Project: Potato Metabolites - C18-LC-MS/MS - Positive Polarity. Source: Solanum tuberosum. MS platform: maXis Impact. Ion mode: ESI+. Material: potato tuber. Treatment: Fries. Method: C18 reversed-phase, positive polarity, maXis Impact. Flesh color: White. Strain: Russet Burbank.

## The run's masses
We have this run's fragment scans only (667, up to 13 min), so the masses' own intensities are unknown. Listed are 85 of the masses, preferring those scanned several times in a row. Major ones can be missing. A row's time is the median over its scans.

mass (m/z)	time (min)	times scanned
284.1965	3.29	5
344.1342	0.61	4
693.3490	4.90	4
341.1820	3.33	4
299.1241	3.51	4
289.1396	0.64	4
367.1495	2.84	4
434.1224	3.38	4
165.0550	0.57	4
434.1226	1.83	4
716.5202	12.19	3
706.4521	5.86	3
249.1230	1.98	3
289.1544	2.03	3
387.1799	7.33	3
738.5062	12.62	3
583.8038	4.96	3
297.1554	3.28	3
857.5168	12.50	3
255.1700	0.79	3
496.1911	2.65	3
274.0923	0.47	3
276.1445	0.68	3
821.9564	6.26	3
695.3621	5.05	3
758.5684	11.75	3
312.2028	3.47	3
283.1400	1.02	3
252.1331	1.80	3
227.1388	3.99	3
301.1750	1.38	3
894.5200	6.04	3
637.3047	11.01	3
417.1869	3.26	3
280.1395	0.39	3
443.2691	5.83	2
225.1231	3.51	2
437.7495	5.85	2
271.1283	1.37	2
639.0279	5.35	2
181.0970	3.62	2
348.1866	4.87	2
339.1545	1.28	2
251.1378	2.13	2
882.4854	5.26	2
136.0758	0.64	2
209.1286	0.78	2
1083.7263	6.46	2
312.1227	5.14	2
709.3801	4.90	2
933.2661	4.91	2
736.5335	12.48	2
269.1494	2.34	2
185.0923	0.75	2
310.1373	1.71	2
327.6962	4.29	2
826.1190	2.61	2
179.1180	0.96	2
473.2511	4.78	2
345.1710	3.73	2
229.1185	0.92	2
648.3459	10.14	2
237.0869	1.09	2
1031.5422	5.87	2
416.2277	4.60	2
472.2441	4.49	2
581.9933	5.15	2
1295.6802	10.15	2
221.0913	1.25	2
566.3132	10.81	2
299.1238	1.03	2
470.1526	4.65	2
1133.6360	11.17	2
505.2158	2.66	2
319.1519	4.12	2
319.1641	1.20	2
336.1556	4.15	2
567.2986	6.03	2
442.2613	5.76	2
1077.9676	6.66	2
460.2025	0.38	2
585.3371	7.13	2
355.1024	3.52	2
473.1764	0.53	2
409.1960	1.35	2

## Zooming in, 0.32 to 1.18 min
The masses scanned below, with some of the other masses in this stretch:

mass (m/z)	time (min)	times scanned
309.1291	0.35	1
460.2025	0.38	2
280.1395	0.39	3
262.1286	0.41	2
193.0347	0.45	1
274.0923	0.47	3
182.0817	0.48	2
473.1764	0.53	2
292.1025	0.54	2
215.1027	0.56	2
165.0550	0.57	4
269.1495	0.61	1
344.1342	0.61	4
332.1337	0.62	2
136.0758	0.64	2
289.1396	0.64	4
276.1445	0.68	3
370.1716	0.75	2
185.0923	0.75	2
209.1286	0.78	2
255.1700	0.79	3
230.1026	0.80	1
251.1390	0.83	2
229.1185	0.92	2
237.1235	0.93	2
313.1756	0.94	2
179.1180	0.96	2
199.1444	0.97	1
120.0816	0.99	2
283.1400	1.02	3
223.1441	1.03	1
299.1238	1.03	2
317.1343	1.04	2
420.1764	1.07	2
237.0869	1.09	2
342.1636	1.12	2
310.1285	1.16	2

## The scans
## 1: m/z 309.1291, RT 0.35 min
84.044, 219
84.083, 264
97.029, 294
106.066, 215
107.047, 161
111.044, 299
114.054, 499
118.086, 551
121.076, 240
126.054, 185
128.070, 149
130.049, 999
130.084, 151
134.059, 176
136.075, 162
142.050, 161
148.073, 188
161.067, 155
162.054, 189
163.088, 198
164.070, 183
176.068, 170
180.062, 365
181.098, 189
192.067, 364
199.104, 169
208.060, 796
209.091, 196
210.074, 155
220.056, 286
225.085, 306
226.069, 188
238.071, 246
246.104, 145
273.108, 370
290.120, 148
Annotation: Ion C11H21N2O8+, likely [M+H]+ of C11H20N2O8; structure open.
Fragment ions: 273.108 C11H17N2O6+; 238.071 C11H12NO5+; 209.091 C10H13N2O3+; 208.060 C10H10NO4+; 181.098 C9H13N2O2+; 164.070 C9H10NO2+; 163.088 C9H11N2O+; 162.054 C9H8NO2+; 142.050 C6H8NO3+; 136.075 C8H10NO+; 134.059 C8H8NO+; 130.049 C5H8NO3+; 128.070 C6H10NO2+; 126.054 C6H8NO2+; 121.076 C7H9N2+; 118.086 C5H12NO2+; 114.054 C5H8NO2+; 111.044 C6H7O2+; 106.066 C7H8N+; 97.029 C5H5O2+; 84.044 C4H6NO+
Possible structures for C11H20N2O8 [M+H]+ (probability): 0.47 NC(=O)CCC(NCC(=O)C(O)C(O)C(O)CO)C(=O)O; 0.53 none of these

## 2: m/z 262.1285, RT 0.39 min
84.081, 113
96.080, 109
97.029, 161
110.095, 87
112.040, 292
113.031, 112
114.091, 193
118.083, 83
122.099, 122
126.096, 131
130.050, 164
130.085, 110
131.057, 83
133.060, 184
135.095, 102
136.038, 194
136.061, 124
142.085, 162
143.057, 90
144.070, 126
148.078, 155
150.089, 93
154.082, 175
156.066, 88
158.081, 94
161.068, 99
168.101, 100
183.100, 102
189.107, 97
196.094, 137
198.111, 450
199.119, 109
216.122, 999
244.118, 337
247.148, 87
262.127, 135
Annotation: The ion is C11H20NO6+.
Fragment ions: 262.127 precursor; 244.118 C11H18NO5+; 216.122 C10H18NO4+; 198.111 C10H16NO3+; 168.101 C9H14NO2+; 158.081 C7H12NO3+; 156.066 C7H10NO3+; 142.085 C7H12NO2+; 136.061 C4H10NO4+; 130.050 C5H8NO3+; 114.091 C6H12NO+; 112.040 C5H6NO2+; 97.029 C5H5O2+; 96.080 C6H10N+; 84.081 C5H10N+

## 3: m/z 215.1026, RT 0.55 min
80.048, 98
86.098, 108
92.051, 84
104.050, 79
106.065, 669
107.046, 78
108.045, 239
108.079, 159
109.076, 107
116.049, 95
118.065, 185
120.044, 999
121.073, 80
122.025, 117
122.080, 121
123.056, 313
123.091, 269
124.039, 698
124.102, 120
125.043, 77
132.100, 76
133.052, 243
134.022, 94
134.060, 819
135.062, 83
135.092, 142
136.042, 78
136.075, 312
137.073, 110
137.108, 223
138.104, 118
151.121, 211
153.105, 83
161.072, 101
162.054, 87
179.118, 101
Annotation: Ion C9H15N2O4+, likely [M+H]+ of C9H14N2O4; structure open.
Fragment ions: 161.072 C9H9N2O+; 137.108 C8H13N2+; 136.075 C8H10NO+; 135.092 C8H11N2+; 134.060 C8H8NO+; 133.052 C8H7NO+•; 124.039 C6H6NO2+; 123.091 C7H11N2+; 123.056 C6H7N2O+; 122.080 C4H12NO3+; 120.044 C7H6NO+; 118.065 C8H8N+; 116.049 C8H6N+; 109.076 C6H9N2+; 108.045 C6H6NO+; 107.046 C2H7N2O3+; 106.065 C7H8N+; 104.050 C7H6N+

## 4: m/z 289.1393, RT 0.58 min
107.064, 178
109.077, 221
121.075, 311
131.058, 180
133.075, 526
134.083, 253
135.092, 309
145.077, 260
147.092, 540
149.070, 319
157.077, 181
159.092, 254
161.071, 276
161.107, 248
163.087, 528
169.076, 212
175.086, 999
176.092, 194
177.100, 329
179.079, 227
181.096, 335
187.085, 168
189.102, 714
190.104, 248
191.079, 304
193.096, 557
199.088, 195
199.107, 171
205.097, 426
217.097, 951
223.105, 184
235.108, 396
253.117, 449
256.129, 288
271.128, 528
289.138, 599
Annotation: Ion C12H21N2O6+, likely [M+H]+ of C12H20N2O6; structure open. Class: Diazines.
Fragment ions: 289.138 precursor; 271.128 C12H19N2O5+; 253.117 C12H17N2O4+; 235.108 C12H15N2O3+; 217.097 C12H13N2O2+; 205.097 C11H13N2O2+; 199.107 C9H15N2O3+; 199.088 C12H11N2O+; 193.096 C10H13N2O2+; 189.102 C11H13N2O+; 181.096 C9H13N2O2+; 175.086 C10H11N2O+; 169.076 C11H9N2+; 163.087 C9H11N2O+; 161.107 C10H13N2+; 161.071 C9H9N2O+; 159.092 C10H11N2+; 157.077 C10H9N2+; 149.070 C8H9N2O+; 147.092 C9H11N2+; 145.077 C9H9N2+; 135.092 C8H11N2+; 134.083 C8H10N2+•; 133.075 C8H9N2+; 121.075 C7H9N2+
Possible structures for C12H20N2O6 [M+H]+ (probability): 0.09 4-[6-(2,3,4-trihydroxybutyl)pyrazin-2-yl]butane-1,2,3-triol, OCC(O)C(O)Cc1cncc(CC(O)C(O)CO)n1; 0.06 4-[5-(2,3,4-trihydroxybutyl)pyrazin-2-yl]butane-1,2,3-triol, OCC(O)C(O)Cc1cnc(CC(O)C(O)CO)cn1 (in silico); 0.85 none of these

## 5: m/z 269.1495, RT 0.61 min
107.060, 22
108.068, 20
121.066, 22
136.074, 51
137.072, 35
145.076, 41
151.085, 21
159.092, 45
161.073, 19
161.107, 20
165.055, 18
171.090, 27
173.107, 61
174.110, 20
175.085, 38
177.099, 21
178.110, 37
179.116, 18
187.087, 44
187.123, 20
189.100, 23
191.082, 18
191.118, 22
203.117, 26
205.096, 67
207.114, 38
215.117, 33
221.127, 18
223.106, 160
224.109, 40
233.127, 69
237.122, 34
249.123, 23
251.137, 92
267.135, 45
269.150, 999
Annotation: Ion C13H21N2O4+, likely [M+H]+ of C13H20N2O4; structure open.
Fragment ions: 269.150 precursor; 251.137 C13H19N2O3+; 237.122 C12H17N2O3+; 233.127 C13H17N2O2+; 223.106 C11H15N2O3+; 215.117 C13H15N2O+; 207.114 C11H15N2O2+; 205.096 C11H13N2O2+; 203.117 C12H15N2O+; 191.118 C11H15N2O+; 191.082 C10H11N2O2+; 187.123 C12H15N2+; 187.087 C11H11N2O+; 178.110 C10H14N2O+•; 173.107 C11H13N2+; 165.055 C9H9O3+; 161.107 C10H13N2+; 159.092 C10H11N2+; 145.076 C9H9N2+; 137.072 C7H9N2O+; 108.068 C6H8N2+•; 107.060 C6H7N2+

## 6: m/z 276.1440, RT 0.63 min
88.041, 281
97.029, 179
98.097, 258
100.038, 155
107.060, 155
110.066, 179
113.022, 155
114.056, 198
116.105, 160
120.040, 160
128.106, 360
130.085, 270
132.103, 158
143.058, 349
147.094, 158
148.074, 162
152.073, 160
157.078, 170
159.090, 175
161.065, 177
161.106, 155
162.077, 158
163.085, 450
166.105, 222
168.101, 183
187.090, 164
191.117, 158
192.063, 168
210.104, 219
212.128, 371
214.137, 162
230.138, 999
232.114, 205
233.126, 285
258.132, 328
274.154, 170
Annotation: Tentative composition C12H22NO6+.
Fragment ions: 258.132 C12H20NO5+; 230.138 C11H20NO4+; 212.128 C11H18NO3+; 168.101 C9H14NO2+; 162.077 C6H12NO4+; 132.103 C6H14NO2+; 130.085 C6H12NO2+; 128.106 C7H14NO+; 114.056 C5H8NO2+; 98.097 C6H12N+; 97.029 C5H5O2+

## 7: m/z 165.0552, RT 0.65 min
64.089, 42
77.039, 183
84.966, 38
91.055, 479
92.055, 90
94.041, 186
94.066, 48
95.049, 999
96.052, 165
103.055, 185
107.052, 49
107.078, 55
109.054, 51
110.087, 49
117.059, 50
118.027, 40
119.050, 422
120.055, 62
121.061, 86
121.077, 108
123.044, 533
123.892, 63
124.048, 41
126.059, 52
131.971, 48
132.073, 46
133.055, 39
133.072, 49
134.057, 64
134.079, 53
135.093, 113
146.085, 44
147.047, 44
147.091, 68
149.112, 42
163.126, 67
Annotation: The ion is C9H9O3+.
Fragment ions: 123.044 C7H7O2+; 119.050 C8H7O+; 103.055 C8H7+; 95.049 C6H7O+; 94.041 C6H6O+•; 91.055 C7H7+; 77.039 C6H5+

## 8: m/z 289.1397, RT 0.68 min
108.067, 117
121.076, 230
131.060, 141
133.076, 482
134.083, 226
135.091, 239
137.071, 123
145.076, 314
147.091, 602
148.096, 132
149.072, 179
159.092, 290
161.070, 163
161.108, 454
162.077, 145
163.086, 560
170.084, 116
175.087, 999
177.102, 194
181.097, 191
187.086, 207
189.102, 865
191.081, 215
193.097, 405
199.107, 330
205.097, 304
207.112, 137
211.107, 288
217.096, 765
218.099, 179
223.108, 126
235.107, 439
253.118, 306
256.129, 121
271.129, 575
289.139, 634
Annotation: Ion C12H21N2O6+, likely [M+H]+ of C12H20N2O6; structure open.
Fragment ions: 289.139 precursor; 271.129 C12H19N2O5+; 253.118 C12H17N2O4+; 235.107 C12H15N2O3+; 223.108 C11H15N2O3+; 217.096 C12H13N2O2+; 211.107 C10H15N2O3+; 207.112 C11H15N2O2+; 205.097 C11H13N2O2+; 199.107 C9H15N2O3+; 193.097 C10H13N2O2+; 191.081 C10H11N2O2+; 189.102 C11H13N2O+; 187.086 C11H11N2O+; 181.097 C9H13N2O2+; 177.102 C10H13N2O+; 175.087 C10H11N2O+; 170.084 C11H10N2+•; 163.086 C9H11N2O+; 162.077 C6H12NO4+; 161.108 C10H13N2+; 161.070 C9H9N2O+; 159.092 C10H11N2+; 149.072 C8H9N2O+; 147.091 C9H11N2+; 145.076 C9H9N2+; 137.071 C7H9N2O+; 135.091 C8H11N2+; 133.076 C8H9N2+; 131.060 C8H7N2+; 121.076 C7H9N2+; 108.067 C3H10NO3+
Possible structures for C12H20N2O6 [M+H]+ (probability): 0.09 4-[6-(2,3,4-trihydroxybutyl)pyrazin-2-yl]butane-1,2,3-triol, OCC(O)C(O)Cc1cncc(CC(O)C(O)CO)n1; 0.06 4-[5-(2,3,4-trihydroxybutyl)pyrazin-2-yl]butane-1,2,3-triol, OCC(O)C(O)Cc1cnc(CC(O)C(O)CO)cn1 (in silico); 0.85 none of these

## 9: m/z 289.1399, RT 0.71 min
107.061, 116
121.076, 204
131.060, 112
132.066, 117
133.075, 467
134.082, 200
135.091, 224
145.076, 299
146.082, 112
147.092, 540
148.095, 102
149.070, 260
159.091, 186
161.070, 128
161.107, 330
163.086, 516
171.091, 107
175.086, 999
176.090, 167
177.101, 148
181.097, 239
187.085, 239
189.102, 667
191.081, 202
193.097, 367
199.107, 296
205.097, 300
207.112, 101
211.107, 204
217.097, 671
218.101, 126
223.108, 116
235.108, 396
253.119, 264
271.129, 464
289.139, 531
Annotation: Ion C12H21N2O6+, likely [M+H]+ of C12H20N2O6; structure open. Class: Diazines.
Fragment ions: 289.139 precursor; 271.129 C12H19N2O5+; 253.119 C12H17N2O4+; 235.108 C12H15N2O3+; 223.108 C11H15N2O3+; 217.097 C12H13N2O2+; 211.107 C10H15N2O3+; 207.112 C11H15N2O2+; 205.097 C11H13N2O2+; 199.107 C9H15N2O3+; 193.097 C10H13N2O2+; 191.081 C10H11N2O2+; 189.102 C11H13N2O+; 187.085 C11H11N2O+; 181.097 C9H13N2O2+; 177.101 C10H13N2O+; 175.086 C10H11N2O+; 171.091 C11H11N2+; 163.086 C9H11N2O+; 161.107 C10H13N2+; 161.070 C9H9N2O+; 159.091 C10H11N2+; 149.070 C8H9N2O+; 147.092 C9H11N2+; 145.076 C9H9N2+; 135.091 C8H11N2+; 134.082 C5H12NO3+; 133.075 C8H9N2+; 132.066 C5H10NO3+; 131.060 C8H7N2+; 121.076 C7H9N2+; 107.061 C6H7N2+
Possible structures for C12H20N2O6 [M+H]+ (probability): 0.09 4-[6-(2,3,4-trihydroxybutyl)pyrazin-2-yl]butane-1,2,3-triol, OCC(O)C(O)Cc1cncc(CC(O)C(O)CO)n1; 0.06 4-[5-(2,3,4-trihydroxybutyl)pyrazin-2-yl]butane-1,2,3-triol, OCC(O)C(O)Cc1cnc(CC(O)C(O)CO)cn1 (in silico); 0.85 none of these

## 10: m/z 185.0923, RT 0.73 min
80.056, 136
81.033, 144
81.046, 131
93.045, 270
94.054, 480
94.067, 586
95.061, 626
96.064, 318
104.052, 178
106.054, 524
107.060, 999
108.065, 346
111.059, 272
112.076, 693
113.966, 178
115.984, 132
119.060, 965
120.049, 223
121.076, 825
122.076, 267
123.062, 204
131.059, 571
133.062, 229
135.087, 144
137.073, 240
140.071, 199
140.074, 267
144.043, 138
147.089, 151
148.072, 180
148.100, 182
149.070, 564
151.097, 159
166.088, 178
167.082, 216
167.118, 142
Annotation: Ion C8H13N2O3+, likely [M+H]+ of C8H12N2O3; structure open. Class: Diazines.
Fragment ions: 167.082 C8H11N2O2+; 149.070 C8H9N2O+; 140.071 C7H10NO2+; 133.062 C4H9N2O3+; 131.059 C8H7N2+; 121.076 C7H9N2+; 119.060 C7H7N2+; 112.076 C6H10NO+; 107.060 C6H7N2+; 106.054 C6H6N2+•; 95.061 C5H7N2+; 93.045 C5H5N2+; 81.033 C5H5O+
Possible structures for C8H12N2O3 [M+H]+ (probability): 0.49 4-pyrazin-2-ylbutane-1,2,3-triol, OCC(O)C(O)Cc1cnccn1; 0.04 3-[3-(hydroxymethyl)pyrazin-2-yl]propane-1,2-diol, OCc1nccnc1CC(O)CO; 0.47 none of these

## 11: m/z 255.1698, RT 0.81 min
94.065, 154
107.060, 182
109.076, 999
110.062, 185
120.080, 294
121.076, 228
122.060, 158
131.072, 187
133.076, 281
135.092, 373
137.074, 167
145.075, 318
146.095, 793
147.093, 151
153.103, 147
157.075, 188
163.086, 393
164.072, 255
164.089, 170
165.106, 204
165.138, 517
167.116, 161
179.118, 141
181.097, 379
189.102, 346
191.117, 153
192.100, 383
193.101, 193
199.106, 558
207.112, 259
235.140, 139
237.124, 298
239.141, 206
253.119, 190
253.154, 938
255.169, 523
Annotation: Losses from the precursor: C4H8 to 199.106. By mass alone: 165.138 C10H17N2+, 153.103 C8H13N2O+, 109.076 C6H9N2+, 94.065 C6H8N+. Formula: undetermined. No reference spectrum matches.

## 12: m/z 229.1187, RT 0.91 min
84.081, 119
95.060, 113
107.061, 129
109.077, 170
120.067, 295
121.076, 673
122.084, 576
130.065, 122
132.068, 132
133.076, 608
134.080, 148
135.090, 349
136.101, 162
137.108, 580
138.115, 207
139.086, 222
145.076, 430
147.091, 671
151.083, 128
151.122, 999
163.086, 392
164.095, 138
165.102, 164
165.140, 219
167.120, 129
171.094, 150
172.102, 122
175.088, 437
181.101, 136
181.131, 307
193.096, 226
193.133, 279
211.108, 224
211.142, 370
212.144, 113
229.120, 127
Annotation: Ion C10H17N2O4+, likely [M+H]+ of C10H16N2O4; structure open. Class: Diazines.
Fragment ions: 229.120 precursor; 211.108 C10H15N2O3+; 193.096 C10H13N2O2+; 175.088 C10H11N2O+; 165.102 C9H13N2O+; 164.095 C9H12N2O+•; 163.086 C9H11N2O+; 151.122 C9H15N2+; 147.091 C9H11N2+; 145.076 C9H9N2+; 139.086 C7H11N2O+; 137.108 C8H13N2+; 136.101 C8H12N2+•; 133.076 C8H9N2+; 132.068 C8H8N2+•; 130.065 C9H8N+; 122.084 C7H10N2+•; 121.076 C7H9N2+; 120.067 C7H8N2+•; 107.061 C6H7N2+; 95.060 C5H7N2+; 84.081 C5H10N+

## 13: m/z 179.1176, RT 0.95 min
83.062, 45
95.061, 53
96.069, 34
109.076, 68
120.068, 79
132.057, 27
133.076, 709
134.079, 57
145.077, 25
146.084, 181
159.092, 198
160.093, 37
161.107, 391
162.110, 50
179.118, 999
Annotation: The ion is C10H15N2O+.
Fragment ions: 179.118 precursor; 161.107 C10H13N2+; 146.084 C9H10N2+•; 133.076 C8H9N2+; 120.068 C7H8N2+•; 109.076 C6H9N2+; 95.061 C5H7N2+

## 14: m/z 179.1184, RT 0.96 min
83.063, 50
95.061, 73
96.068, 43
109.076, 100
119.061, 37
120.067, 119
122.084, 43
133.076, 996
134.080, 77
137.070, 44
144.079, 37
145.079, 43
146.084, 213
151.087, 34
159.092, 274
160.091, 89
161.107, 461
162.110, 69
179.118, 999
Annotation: The ion is C10H15N2O+.
Fragment ions: 179.118 precursor; 161.107 C10H13N2+; 146.084 C9H10N2+•; 137.070 C7H9N2O+; 133.076 C8H9N2+; 120.067 C7H8N2+•; 109.076 C6H9N2+; 95.061 C5H7N2+

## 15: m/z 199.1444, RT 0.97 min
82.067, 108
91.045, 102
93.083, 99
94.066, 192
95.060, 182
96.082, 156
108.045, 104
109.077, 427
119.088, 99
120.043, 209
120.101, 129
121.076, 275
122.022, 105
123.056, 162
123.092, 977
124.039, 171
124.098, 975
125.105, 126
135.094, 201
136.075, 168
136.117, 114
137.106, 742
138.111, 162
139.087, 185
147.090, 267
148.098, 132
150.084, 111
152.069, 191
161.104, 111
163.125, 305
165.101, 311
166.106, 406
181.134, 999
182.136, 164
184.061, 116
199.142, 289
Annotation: The ion is C10H19N2O2+.
Fragment ions: 181.134 C10H17N2O+; 165.101 C9H13N2O+; 139.087 C7H11N2O+; 137.106 C8H13N2+; 136.075 C8H10NO+; 123.092 C7H11N2+; 121.076 C7H9N2+; 120.101 C5H14NO2+; 109.077 C6H9N2+; 108.045 C6H6NO+; 96.082 C6H10N+; 95.060 C5H7N2+; 94.066 C6H8N+

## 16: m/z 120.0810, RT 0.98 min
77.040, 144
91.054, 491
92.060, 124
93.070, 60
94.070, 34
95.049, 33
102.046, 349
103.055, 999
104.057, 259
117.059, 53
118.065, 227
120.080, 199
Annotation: The ion is C8H10N+.
Fragment ions: 120.080 precursor; 103.055 C8H7+; 102.046 C8H6+•; 93.070 C7H9+; 91.054 C7H7+

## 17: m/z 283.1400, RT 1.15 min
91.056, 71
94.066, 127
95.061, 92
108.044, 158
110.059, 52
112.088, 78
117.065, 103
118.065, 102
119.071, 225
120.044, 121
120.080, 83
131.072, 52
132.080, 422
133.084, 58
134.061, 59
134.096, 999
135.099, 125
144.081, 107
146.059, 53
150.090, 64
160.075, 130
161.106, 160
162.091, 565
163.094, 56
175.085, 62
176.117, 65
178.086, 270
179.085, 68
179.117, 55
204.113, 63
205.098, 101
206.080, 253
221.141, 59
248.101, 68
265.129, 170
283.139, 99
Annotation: Ion C12H19N4O4+, likely [M+H]+ of C12H18N4O4; structure open. Class: Carboxylic acids and derivatives.
Fragment ions: 283.139 precursor; 265.129 C12H17N4O3+; 248.101 C12H14N3O3+; 221.141 C11H17N4O+; 206.080 C11H12NO3+; 205.098 C11H13N2O2+; 204.113 C11H14N3O+; 179.117 C10H15N2O+; 178.086 C10H12NO2+; 176.117 C10H14N3+; 175.085 C10H11N2O+; 162.091 C10H12NO+; 160.075 C10H10NO+; 146.059 C9H8NO+; 144.081 C10H10N+; 134.096 C9H12N+; 134.061 C8H8NO+; 132.080 C9H10N+; 120.080 C8H10N+; 120.044 C7H6NO+; 119.071 C5H11O3+; 118.065 C8H8N+; 117.065 C4H9N2O2+; 110.059 C6H8NO+; 108.044 C6H6NO+; 95.061 C5H7N2+; 94.066 C6H8N+

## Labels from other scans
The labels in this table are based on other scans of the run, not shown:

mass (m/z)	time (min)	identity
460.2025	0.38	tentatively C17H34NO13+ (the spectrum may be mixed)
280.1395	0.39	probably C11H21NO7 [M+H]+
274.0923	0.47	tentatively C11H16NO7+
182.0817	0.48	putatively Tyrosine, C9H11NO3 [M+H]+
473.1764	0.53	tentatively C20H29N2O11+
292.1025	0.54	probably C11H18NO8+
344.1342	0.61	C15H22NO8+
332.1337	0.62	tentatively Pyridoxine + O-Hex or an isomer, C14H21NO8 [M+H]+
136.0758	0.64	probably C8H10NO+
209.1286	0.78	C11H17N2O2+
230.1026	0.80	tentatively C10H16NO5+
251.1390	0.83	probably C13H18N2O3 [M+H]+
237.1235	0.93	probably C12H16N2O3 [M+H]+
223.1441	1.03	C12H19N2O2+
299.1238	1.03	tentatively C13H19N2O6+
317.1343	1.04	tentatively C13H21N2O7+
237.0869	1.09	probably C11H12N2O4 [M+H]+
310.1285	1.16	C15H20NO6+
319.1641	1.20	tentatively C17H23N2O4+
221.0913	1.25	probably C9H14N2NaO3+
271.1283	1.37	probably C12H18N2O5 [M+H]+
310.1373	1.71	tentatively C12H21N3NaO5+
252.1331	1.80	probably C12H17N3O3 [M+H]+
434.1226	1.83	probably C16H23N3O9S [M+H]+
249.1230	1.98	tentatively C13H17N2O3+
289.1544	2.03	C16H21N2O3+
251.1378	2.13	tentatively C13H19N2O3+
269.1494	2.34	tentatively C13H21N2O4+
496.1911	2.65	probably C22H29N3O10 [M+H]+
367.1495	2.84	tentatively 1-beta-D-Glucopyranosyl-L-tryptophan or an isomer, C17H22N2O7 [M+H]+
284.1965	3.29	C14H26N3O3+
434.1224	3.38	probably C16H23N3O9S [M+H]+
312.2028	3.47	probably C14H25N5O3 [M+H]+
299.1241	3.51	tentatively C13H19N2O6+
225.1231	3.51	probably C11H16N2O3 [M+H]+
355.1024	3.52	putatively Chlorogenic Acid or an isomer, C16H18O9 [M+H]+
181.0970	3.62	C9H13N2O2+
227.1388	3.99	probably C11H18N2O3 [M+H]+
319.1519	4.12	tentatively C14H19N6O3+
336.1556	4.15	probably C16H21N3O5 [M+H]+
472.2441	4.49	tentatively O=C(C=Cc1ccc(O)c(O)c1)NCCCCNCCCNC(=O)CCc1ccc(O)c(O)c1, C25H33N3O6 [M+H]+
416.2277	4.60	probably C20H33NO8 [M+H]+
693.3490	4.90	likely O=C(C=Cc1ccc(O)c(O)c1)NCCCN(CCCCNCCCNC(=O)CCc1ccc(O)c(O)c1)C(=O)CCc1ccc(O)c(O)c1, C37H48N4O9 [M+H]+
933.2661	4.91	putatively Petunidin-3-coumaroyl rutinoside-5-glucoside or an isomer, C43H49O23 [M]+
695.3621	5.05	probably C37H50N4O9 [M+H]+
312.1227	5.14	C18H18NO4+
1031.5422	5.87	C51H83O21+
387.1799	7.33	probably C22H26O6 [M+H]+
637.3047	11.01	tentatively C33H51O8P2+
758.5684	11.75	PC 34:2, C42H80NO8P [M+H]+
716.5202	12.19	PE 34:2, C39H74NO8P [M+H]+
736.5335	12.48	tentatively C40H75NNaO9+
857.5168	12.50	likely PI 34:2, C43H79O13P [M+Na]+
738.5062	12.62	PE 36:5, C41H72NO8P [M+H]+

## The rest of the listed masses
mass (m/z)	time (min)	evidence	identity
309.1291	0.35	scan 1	probably C11H20N2O8 [M+H]+
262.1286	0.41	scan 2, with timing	probably [M+H-H2O]+ of the molecule that gives 280.1395 (C11H21NO7)
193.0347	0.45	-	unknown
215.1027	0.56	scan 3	probably C9H14N2O4 [M+H]+
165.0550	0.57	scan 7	C9H9O3+
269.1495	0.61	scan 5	probably C13H20N2O4 [M+H]+
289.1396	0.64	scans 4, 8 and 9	probably C12H20N2O6 [M+H]+
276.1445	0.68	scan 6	tentatively C12H22NO6+
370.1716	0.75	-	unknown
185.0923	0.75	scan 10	probably C8H12N2O3 [M+H]+
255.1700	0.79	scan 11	unknown
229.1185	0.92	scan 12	probably C10H16N2O4 [M+H]+
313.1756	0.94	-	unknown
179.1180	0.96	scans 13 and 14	C10H15N2O+
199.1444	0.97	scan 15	C10H19N2O2+
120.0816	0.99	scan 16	C8H10N+
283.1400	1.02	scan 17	probably C12H18N4O4 [M+H]+
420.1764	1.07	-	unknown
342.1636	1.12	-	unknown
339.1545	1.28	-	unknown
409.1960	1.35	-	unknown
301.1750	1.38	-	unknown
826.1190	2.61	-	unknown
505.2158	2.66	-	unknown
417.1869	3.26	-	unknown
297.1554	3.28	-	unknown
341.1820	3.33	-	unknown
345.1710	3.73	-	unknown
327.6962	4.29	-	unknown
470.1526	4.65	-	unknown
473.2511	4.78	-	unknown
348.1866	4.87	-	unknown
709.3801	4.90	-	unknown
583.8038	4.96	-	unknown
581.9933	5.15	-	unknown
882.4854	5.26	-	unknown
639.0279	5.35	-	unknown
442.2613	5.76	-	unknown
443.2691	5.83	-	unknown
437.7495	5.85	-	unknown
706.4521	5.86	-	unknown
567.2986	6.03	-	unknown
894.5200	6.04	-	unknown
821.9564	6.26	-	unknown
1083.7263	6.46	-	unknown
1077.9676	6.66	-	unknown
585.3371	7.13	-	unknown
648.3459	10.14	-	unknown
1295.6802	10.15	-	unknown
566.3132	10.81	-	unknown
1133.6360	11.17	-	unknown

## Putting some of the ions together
- At 0.39 min, 2 masses probably come from one molecule, C11H21NO7: 280.1395 [M+H]+ and 262.1286 [M+H-H2O]+.